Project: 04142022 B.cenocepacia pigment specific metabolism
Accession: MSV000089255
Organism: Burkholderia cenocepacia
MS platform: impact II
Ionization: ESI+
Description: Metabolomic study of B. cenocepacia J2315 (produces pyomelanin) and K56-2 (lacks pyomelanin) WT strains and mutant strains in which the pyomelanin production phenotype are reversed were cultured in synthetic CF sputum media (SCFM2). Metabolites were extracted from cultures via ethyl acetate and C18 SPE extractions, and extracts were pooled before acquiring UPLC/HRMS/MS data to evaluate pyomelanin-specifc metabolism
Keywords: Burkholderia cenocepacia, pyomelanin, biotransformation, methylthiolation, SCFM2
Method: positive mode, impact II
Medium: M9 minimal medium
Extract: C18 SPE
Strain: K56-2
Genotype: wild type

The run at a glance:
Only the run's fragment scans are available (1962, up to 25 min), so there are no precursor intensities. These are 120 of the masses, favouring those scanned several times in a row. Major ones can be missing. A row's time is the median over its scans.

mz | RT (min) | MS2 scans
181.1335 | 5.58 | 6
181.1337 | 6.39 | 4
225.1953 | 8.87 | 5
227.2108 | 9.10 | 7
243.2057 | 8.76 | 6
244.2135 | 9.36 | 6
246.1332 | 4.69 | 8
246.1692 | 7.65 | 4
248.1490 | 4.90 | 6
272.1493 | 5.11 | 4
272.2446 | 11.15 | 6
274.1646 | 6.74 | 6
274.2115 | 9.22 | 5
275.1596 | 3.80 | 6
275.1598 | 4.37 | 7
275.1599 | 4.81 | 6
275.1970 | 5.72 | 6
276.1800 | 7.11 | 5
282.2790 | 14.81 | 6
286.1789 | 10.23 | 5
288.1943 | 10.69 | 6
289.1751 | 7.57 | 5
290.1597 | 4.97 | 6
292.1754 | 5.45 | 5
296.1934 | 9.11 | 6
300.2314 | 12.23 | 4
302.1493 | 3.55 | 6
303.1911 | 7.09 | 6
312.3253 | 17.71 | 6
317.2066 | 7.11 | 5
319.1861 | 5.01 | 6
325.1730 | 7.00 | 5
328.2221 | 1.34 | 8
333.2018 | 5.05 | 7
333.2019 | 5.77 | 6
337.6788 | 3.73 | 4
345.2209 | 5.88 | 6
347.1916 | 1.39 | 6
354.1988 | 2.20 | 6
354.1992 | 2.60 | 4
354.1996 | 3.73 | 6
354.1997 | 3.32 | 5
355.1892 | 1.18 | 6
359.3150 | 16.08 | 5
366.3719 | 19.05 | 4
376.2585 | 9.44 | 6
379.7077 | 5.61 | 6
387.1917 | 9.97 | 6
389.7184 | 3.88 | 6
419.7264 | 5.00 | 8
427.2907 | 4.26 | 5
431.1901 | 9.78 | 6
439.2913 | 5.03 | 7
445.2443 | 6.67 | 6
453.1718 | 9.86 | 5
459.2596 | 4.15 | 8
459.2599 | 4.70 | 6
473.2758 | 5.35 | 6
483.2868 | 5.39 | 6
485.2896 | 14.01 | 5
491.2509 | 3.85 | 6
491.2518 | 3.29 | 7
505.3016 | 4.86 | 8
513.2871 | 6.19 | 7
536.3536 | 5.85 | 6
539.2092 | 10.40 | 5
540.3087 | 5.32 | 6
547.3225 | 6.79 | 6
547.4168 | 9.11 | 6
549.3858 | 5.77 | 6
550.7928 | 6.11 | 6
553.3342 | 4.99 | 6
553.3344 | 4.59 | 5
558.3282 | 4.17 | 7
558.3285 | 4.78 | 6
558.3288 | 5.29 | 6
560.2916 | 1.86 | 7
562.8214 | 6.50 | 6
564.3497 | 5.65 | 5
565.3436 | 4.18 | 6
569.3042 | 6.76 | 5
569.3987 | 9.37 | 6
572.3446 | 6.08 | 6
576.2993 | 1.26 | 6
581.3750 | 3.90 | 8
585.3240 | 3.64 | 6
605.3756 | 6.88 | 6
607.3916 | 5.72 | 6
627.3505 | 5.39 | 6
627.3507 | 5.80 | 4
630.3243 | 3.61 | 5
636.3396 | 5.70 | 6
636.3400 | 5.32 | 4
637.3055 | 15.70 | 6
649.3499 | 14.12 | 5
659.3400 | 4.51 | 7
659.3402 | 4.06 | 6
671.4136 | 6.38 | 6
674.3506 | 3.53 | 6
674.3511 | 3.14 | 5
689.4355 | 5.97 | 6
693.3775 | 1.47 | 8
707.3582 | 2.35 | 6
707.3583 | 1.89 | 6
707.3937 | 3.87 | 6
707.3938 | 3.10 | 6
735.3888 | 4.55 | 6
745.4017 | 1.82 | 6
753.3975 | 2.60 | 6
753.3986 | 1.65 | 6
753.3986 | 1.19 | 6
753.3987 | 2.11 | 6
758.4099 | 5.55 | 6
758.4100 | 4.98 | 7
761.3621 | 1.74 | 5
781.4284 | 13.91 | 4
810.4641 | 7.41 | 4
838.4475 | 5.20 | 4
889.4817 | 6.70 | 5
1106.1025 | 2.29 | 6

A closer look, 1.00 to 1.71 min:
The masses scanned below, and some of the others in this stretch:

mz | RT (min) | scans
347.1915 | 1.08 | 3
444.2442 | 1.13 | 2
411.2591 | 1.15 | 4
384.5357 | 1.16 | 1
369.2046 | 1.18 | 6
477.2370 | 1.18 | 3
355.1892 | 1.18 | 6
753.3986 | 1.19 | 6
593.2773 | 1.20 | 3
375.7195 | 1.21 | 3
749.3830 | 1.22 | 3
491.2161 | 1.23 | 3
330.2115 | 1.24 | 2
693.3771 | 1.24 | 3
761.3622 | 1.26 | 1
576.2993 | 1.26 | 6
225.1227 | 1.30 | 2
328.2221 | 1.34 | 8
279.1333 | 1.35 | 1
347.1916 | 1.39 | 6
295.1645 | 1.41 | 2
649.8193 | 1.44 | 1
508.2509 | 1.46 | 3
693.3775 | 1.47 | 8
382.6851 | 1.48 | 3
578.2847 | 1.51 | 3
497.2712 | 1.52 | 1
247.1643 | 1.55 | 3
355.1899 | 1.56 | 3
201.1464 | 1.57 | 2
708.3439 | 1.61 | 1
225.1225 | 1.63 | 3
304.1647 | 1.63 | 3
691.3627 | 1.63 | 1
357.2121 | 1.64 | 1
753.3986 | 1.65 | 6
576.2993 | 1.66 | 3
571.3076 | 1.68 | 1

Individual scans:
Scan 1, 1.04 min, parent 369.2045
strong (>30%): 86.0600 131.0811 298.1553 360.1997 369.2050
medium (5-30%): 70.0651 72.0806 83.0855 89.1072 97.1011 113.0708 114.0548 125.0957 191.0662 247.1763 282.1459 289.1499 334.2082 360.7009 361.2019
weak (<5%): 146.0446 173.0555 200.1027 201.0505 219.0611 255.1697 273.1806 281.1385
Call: By mass alone: 114.0548 C5H8NO2+, 113.0708 C5H9N2O+, 97.1011 C7H13+, 89.1072 C4H13N2+, 86.0600 C4H8NO+, 83.0855 C6H11+, 72.0806 C4H10N+, 70.0651 C4H8N+. Possible markers: 70.0651 (proline immonium). Formula: undetermined. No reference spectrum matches.

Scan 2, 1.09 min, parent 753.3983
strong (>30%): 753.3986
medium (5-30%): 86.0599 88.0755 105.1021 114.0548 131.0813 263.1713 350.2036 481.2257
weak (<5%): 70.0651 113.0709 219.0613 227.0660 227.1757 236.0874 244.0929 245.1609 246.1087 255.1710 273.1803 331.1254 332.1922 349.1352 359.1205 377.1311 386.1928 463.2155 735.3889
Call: Mass differences fit H2O to 735.3889. By mass alone: 114.0548 C5H8NO2+, 113.0709 C5H9N2O+, 105.1021 C4H13N2O+, 88.0755 C4H10NO+, 86.0599 C4H8NO+, 70.0651 C4H8N+. Possible markers: 70.0651 (proline immonium). Formula: undetermined. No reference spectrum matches.

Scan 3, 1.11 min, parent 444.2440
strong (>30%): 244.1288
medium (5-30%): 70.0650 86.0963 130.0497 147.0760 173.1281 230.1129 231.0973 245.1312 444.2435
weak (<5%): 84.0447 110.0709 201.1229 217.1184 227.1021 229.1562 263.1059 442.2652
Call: Likely formula C19H33N5O7 ([M+H]+, ion C19H34N5O7+). (p = 0.96).
Peaks: 444.2435 C19H34N5O7+ (precursor); 244.1288 C10H18N3O4+; 231.0973 C9H15N2O5+; 230.1129 C9H16N3O4+; 173.1281 C8H17N2O2+; 147.0760 C5H11N2O3+; 130.0497 C5H8NO3+; 86.0963 C5H12N+; 70.0650 C4H8N+
Possible structures for C19H33N5O7 [M+H]+ (probability): CCC(C)C(NC(=O)C(N)CO)C(=O)N1CCCC1C(=O)NC(CCC(N)=O)C(=O)O (in silico): 0.13; CC(C)CC(NC(=O)C(N)CO)C(=O)N1CCCC1C(=O)NC(CCC(N)=O)C(=O)O (in silico): 0.06; other: 0.81

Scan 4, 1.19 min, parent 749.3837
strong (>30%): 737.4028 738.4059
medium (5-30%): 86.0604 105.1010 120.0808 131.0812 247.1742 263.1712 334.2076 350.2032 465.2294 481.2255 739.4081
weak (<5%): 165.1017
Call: By mass alone: 120.0808 C8H10N+, 86.0604 C4H8NO+. Formula: undetermined. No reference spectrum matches.

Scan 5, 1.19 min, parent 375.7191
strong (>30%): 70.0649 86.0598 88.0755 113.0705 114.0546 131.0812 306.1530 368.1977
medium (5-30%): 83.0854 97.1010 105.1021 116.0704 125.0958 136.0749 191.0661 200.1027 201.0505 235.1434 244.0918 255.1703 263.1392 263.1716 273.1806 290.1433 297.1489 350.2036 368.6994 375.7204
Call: By mass alone: 116.0704 C5H10NO2+, 114.0546 C5H8NO2+, 113.0705 C5H9N2O+, 105.1021 C4H13N2O+, 97.1010 C7H13+, 88.0755 C4H10NO+, 86.0598 C4H8NO+, 83.0854 C6H11+, 70.0649 C4H8N+. Possible markers: 70.0649 (proline immonium). Formula: undetermined. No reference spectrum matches.

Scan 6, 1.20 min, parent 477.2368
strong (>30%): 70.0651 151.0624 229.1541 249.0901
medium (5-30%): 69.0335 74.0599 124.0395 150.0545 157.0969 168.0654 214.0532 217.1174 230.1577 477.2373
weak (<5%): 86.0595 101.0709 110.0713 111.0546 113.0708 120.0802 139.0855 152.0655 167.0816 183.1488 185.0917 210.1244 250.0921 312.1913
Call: The ion is C20H37N4O7S+. (p = 0.97). Likely class: Polypeptides.
Peaks: 477.2373 C20H37N4O7S+ (precursor); 229.1541 C11H21N2O3+; 217.1174 C9H17N2O4+; 214.0532 C9H12NO3S+; 168.0654 C8H10NO3+; 157.0969 C7H13N2O2+; 151.0624 C6H7N4O+; 150.0545 C8H8NO2+; 124.0395 C6H6NO2+; 120.0802 C8H10N+; 113.0708 C5H9N2O+; 101.0709 C4H9N2O+; 74.0599 C3H8NO+; 70.0651 C4H8N+; 69.0335 C4H5O+

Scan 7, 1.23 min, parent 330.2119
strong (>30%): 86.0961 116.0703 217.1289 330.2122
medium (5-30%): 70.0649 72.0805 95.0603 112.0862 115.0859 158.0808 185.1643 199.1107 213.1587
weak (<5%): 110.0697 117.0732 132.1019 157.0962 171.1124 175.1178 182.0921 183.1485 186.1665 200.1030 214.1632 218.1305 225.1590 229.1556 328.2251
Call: Best ion formula, uncertain: C14H28N5O4+. (p = 0.51).
Peaks: 330.2122 C14H28N5O4+ (precursor); 229.1556 C11H21N2O3+; 225.1590 C12H21N2O2+; 217.1289 C8H17N4O3+; 200.1030 C8H14N3O3+; 199.1107 C12H13N3+•; 185.1643 C10H21N2O+; 183.1485 C10H19N2O+; 182.0921 C8H12N3O2+; 171.1124 C8H15N2O2+; 158.0808 C7H12NO3+; 132.1019 C6H14NO2+; 116.0703 C5H10NO2+; 115.0859 C5H11N2O+; 112.0862 C5H10N3+; 95.0603 C5H7N2+; 86.0961 C5H12N+; 72.0805 C4H10N+; 70.0649 C4H8N+

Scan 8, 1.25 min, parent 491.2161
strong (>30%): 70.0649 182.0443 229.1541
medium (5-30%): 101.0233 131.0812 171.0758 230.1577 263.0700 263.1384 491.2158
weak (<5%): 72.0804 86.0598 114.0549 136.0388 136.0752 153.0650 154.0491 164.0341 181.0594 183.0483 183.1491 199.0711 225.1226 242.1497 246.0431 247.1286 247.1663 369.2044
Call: Likely formula C20H34N4O8S ([M+H]+, ion C20H35N4O8S+). (p = 0.96).
Peaks: 491.2158 C20H35N4O8S+ (precursor); 263.1384 C14H19N2O3+; 229.1541 C11H21N2O3+; 225.1226 C11H17N2O3+; 183.1491 C10H19N2O+; 182.0443 C8H8NO4+; 171.0758 C7H11N2O3+; 164.0341 C8H6NO3+; 154.0491 C7H8NO3+; 136.0752 C8H10NO+; 101.0233 C4H5O3+; 86.0598 C4H8NO+; 70.0649 C4H8N+

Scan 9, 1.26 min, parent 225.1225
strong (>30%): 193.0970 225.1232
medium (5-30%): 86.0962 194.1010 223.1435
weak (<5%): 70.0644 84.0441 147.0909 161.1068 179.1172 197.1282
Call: Best ion formula, uncertain: C11H17N2O3+. (p = 0.51).
Peaks: 225.1232 C11H17N2O3+ (precursor); 197.1282 C10H17N2O2+ loss of CO; 193.0970 C10H13N2O2+ loss of CH4O; 179.1172 C10H15N2O+ loss of CH2O2; 161.1068 C10H13N2+ loss of CH2O2 + H2O; 147.0909 C9H11N2+ loss of C2H6O3; 86.0962 C5H12N+; 84.0441 C4H6NO+; 70.0644 C4H8N+

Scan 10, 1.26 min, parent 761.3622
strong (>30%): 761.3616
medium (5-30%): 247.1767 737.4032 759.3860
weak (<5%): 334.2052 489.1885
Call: Best ion formula, uncertain: C29H54N8NaO14+. This ion alone may not settle the call.

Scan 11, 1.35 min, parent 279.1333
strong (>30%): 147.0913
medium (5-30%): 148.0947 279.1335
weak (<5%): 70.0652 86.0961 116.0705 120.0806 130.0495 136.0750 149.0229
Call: Likely alpha-ribazole, Cc1cc2ncn(C3OC(CO)C(O)C3O)c2cc1C (C14H18N2O4, [M+H]+). (p = 0.81). Likely class: Nucleoside and nucleotide analogues.
Peaks: 279.1335 C14H19N2O4+ (precursor); 147.0913 C9H11N2+ (piece *n1cnc2cc(C)c(C)cc21)
Possible structures for C14H18N2O4 [M+H]+ (probability): alpha-ribazole, Cc1cc2ncn(C3OC(CO)C(O)C3O)c2cc1C: 0.81; other: 0.19

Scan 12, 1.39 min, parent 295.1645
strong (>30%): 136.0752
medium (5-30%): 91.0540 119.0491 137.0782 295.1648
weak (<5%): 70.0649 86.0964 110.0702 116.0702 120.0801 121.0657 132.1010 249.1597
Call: H-Tyr-Leu-OH, CC(C)CC(NC(=O)C(N)Cc1ccc(O)cc1)C(=O)O or a close isomer (C15H22N2O4, [M+H]+). (p = 0.95). Likely class: Carboxylic acids and derivatives.
Peaks: 295.1648 C15H23N2O4+ (precursor); 136.0752 C8H10NO+; 119.0491 C8H7O+; 91.0540 C7H7+
Possible structures for C15H22N2O4 [M+H]+ (probability): H-Tyr-Leu-OH, CC(C)CC(NC(=O)C(N)Cc1ccc(O)cc1)C(=O)O: 0.27; H-Tyr-Ile-OH, CCC(C)C(NC(=O)C(N)Cc1ccc(O)cc1)C(=O)O: 0.09; other: 0.64

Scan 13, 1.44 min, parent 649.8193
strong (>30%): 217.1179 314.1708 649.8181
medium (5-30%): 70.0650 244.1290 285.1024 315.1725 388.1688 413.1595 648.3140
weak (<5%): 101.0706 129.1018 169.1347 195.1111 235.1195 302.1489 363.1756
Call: By mass alone: 169.1347 C9H17N2O+, 101.0706 C4H9N2O+, 70.0650 C4H8N+. Possible markers: 70.0650 (proline immonium). Formula: undetermined. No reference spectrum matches.

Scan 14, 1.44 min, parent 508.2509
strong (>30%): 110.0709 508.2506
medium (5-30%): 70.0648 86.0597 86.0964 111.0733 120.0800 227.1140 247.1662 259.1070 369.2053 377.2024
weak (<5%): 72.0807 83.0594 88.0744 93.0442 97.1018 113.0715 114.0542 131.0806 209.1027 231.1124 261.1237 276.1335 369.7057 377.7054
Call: Likely formula C22H33N7O7 ([M+H]+, ion C22H34N7O7+). A better scan would help confirm this. (p = 0.88).
Peaks: 508.2506 C22H34N7O7+ (precursor); 377.2024 C15H29N4O7+; 276.1335 C14H18N3O3+; 259.1070 C14H15N2O3+; 231.1124 C13H15N2O2+; 120.0800 C8H10N+; 113.0715 C5H9N2O+; 110.0709 C5H8N3+; 86.0964 C5H12N+; 86.0597 C4H8NO+; 72.0807 C4H10N+; 70.0648 C4H8N+
Possible structures for C22H33N7O7 [M+H]+ (probability): CCC(C)C(NC(=O)CNC(=O)C1CCC(=O)N1)C(=O)NC(Cc1cnc[nH]1)C(=O)NC(C)C(=O)O (in silico): 0.17; other: 0.83

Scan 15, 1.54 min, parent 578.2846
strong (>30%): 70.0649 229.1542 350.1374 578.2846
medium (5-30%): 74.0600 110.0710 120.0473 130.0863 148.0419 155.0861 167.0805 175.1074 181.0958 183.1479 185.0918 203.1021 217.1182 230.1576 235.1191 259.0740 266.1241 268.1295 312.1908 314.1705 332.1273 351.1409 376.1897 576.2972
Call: Likely formula C24H43N5O9S ([M+H]+, ion C24H44N5O9S+). (p = 0.97).
Peaks: 578.2846 C24H44N5O9S+ (precursor); 376.1897 C16H30N3O5S+; 350.1374 C13H24N3O6S+; 332.1273 C13H22N3O5S+; 312.1908 C15H26N3O4+; 268.1295 C12H18N3O4+; 229.1542 C11H21N2O3+; 217.1182 C9H17N2O4+; 203.1021 C8H15N2O4+; 185.0918 C8H13N2O3+; 175.1074 C7H15N2O3+; 155.0861 C12H11+; 148.0419 C5H10NO2S+; 130.0863 C6H12NO2+; 120.0473 C4H10NOS+; 110.0710 C5H8N3+; 74.0600 C3H8NO+; 70.0649 C4H8N+

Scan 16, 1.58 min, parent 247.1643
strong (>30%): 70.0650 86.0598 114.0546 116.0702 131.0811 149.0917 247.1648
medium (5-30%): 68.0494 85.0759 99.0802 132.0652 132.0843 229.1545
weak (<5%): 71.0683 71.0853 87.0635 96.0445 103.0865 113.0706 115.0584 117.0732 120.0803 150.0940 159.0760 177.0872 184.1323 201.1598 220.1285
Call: Likely formula C11H22N2O4 ([M+H]+, ion C11H23N2O4+). (p = 1.00). Likely class: Carboxylic acids and derivatives.
Peaks: 247.1648 C11H23N2O4+ (precursor); 229.1545 C11H21N2O3+ loss of H2O; 149.0917 C5H13N2O3+ loss of C6H10O; 132.0652 C5H10NO3+; 116.0702 C5H10NO2+; 114.0546 C5H8NO2+; 99.0802 C6H11O+; 86.0598 C4H8NO+; 85.0759 C4H9N2+; 70.0650 C4H8N+; 68.0494 C4H6N+
Possible structures for C11H22N2O4 [M+H]+ (probability): 2-amino-5-[hexanoyl(hydroxy)amino]pentanoic acid, CCCCCC(=O)N(O)CCCC(N)C(=O)O: 0.19; other: 0.81

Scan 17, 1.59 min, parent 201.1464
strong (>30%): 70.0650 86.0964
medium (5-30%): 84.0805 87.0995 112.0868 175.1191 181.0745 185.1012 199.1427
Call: Formula: undetermined. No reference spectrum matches.

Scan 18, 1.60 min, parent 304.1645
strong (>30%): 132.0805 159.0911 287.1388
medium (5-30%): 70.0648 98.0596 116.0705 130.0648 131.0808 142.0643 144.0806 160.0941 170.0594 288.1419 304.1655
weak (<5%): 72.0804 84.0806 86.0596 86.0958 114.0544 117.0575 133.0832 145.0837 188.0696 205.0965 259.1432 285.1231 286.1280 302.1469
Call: Tentatively tryptophylvaline, CC(C)C(NC(=O)C(N)Cc1c[nH]c2ccccc12)C(=O)O or a related isomer (C16H21N3O3, [M+H]+). (p = 0.70). Likely class: Carboxylic acids and derivatives.
Peaks: 304.1655 C16H22N3O3+ (precursor); 287.1388 C16H19N2O3+ loss of NH3; 170.0594 C11H8NO+; 159.0911 C10H11N2+; 144.0806 C10H10N+; 142.0643 C10H8N+; 132.0805 C9H10N+; 130.0648 C9H8N+; 116.0705 C5H10NO2+; 114.0544 C5H8NO2+; 98.0596 C5H8NO+; 72.0804 C4H10N+; 70.0648 C4H8N+

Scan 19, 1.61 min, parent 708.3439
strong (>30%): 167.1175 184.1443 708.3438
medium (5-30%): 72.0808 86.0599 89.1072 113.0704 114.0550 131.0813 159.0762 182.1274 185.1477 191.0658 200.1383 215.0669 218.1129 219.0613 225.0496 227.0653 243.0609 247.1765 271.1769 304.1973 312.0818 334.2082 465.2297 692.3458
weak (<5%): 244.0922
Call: By mass alone: 159.0762 C6H11N2O3+, 114.0550 C5H8NO2+, 113.0704 C5H9N2O+, 89.1072 C4H13N2+, 86.0599 C4H8NO+, 72.0808 C4H10N+. Formula: undetermined. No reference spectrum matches.

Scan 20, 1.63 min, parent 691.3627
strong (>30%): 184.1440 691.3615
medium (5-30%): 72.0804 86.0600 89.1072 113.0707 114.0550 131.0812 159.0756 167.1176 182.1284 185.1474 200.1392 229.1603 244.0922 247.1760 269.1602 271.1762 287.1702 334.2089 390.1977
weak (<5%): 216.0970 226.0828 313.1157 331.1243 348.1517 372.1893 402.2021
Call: Likely formula C28H50N8O12 ([M+H]+, ion C28H51N8O12+). (p = 0.77).
Peaks: 691.3615 C28H51N8O12+ (precursor); 334.2089 C13H28N5O5+; 271.1762 C12H23N4O3+; 247.1760 C10H23N4O3+; 244.0922 C9H14N3O5+; 216.0970 C8H14N3O4+; 200.1392 C9H18N3O2+; 184.1440 C9H18N3O+; 182.1284 C9H16N3O+; 167.1176 C9H15N2O+; 159.0756 C6H11N2O3+; 114.0550 C5H8NO2+; 113.0707 C5H9N2O+; 89.1072 C4H13N2+; 86.0600 C4H8NO+; 72.0804 C4H10N+

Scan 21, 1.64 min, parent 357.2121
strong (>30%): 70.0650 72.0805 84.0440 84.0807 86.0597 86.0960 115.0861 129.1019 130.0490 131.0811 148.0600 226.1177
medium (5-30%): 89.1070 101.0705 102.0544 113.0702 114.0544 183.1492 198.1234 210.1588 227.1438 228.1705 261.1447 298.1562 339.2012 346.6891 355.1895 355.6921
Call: Likely formula C16H28N4O5 ([M+H]+, ion C16H29N4O5+). (p = 0.94).
Peaks: 339.2012 C16H27N4O4+ loss of H2O; 261.1447 C11H21N2O5+ loss of C5H8N2; 228.1705 C11H22N3O2+; 226.1177 C10H16N3O3+; 210.1588 C11H20N3O+; 198.1234 C9H16N3O2+; 183.1492 C10H19N2O+; 148.0600 C5H10NO4+; 130.0490 C5H8NO3+; 129.1019 C6H13N2O+; 115.0861 C5H11N2O+; 114.0544 C5H8NO2+; 113.0702 C5H9N2O+; 102.0544 C4H8NO2+; 101.0705 C4H9N2O+; 89.1070 C4H13N2+; 86.0960 C5H12N+; 86.0597 C4H8NO+; 84.0807 C5H10N+; 84.0440 C4H6NO+; 72.0805 C4H10N+; 70.0650 C4H8N+

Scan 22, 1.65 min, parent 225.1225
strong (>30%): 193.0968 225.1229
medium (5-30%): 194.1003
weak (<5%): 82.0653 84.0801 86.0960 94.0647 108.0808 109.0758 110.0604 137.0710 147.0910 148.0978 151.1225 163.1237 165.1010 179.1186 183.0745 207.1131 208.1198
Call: Likely formula C11H16N2O3 ([M+H]+, ion C11H17N2O3+). (p = 0.93).
Peaks: 225.1229 C11H17N2O3+ (precursor); 193.0968 C10H13N2O2+ loss of CH4O; 179.1186 C10H15N2O+ loss of CH2O2; 163.1237 C10H15N2+ loss of CH2O3; 147.0910 C9H11N2+ loss of C2H6O3; 137.0710 C7H9N2O+ loss of C4H8O2

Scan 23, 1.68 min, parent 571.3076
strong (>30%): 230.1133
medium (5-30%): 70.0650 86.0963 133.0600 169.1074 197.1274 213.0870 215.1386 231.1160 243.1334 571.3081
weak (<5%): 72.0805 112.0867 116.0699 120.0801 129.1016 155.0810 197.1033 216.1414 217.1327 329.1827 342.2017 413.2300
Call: Likely formula C25H42N6O9 ([M+H]+, ion C25H43N6O9+). (p = 0.98).
Peaks: 571.3081 C25H43N6O9+ (precursor); 243.1334 C11H19N2O4+; 230.1133 C9H16N3O4+; 215.1386 C10H19N2O3+; 169.1074 C7H13N4O+; 133.0600 C4H9N2O3+; 86.0963 C5H12N+; 70.0650 C4H8N+
Possible structures for C25H42N6O9 [M+H]+ (probability): CCC(C)C(NC(=O)C(N)CCC(=O)O)C(=O)NC(C(=O)N1CCCC1C(=O)NC(CC(N)=O)C(=O)O)C(C)C: 0.44; CCC(C)C(NC(=O)CCC(N)C(=O)O)C(=O)NC(C(=O)N1CCCC1C(=O)NC(CC(N)=O)C(=O)O)C(C)C (in silico): 0.03; other: 0.53

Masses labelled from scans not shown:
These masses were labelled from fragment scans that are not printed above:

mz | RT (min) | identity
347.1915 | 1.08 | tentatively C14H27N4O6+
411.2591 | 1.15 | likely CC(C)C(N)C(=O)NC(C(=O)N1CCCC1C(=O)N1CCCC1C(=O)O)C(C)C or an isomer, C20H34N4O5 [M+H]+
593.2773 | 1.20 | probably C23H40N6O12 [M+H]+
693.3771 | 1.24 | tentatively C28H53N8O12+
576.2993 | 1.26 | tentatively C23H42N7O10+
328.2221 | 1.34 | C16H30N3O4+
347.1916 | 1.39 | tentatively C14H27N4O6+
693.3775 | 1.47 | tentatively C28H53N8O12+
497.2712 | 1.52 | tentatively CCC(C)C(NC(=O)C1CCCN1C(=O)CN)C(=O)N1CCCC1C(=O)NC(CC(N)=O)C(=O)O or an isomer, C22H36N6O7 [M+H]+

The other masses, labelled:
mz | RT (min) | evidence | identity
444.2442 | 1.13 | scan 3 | probably C19H33N5O7 [M+H]+
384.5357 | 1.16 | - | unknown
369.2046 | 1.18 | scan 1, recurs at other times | unknown (perhaps background, or a peak's tail)
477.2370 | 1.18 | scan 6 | C20H37N4O7S+
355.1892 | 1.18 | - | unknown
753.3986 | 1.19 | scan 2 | unknown
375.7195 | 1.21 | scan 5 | unknown
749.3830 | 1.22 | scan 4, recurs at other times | unknown (perhaps background, or a peak's tail)
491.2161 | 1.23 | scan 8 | probably C20H34N4O8S [M+H]+
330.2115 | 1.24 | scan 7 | tentatively C14H28N5O4+
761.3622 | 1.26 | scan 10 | tentatively C29H54N8NaO14+
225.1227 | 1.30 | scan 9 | tentatively C11H17N2O3+
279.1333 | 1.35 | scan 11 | likely alpha-ribazole, C14H18N2O4 [M+H]+
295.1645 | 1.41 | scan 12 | H-Tyr-Leu-OH or an isomer, C15H22N2O4 [M+H]+
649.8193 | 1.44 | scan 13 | unknown
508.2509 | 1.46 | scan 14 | probably C22H33N7O7 [M+H]+
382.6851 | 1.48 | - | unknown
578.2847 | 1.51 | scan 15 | probably C24H43N5O9S [M+H]+
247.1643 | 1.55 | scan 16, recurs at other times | probably C11H22N2O4 [M+H]+ (perhaps background, or a peak's tail)
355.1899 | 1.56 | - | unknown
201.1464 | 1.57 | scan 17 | unknown
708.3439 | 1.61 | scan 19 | unknown
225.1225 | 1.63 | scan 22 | probably C11H16N2O3 [M+H]+
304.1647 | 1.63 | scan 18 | tentatively tryptophylvaline or an isomer, C16H21N3O3 [M+H]+
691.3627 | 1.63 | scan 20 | probably C28H50N8O12 [M+H]+
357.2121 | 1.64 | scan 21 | probably C16H28N4O5 [M+H]+
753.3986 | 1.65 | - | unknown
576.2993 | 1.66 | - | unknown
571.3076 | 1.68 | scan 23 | probably C25H42N6O9 [M+H]+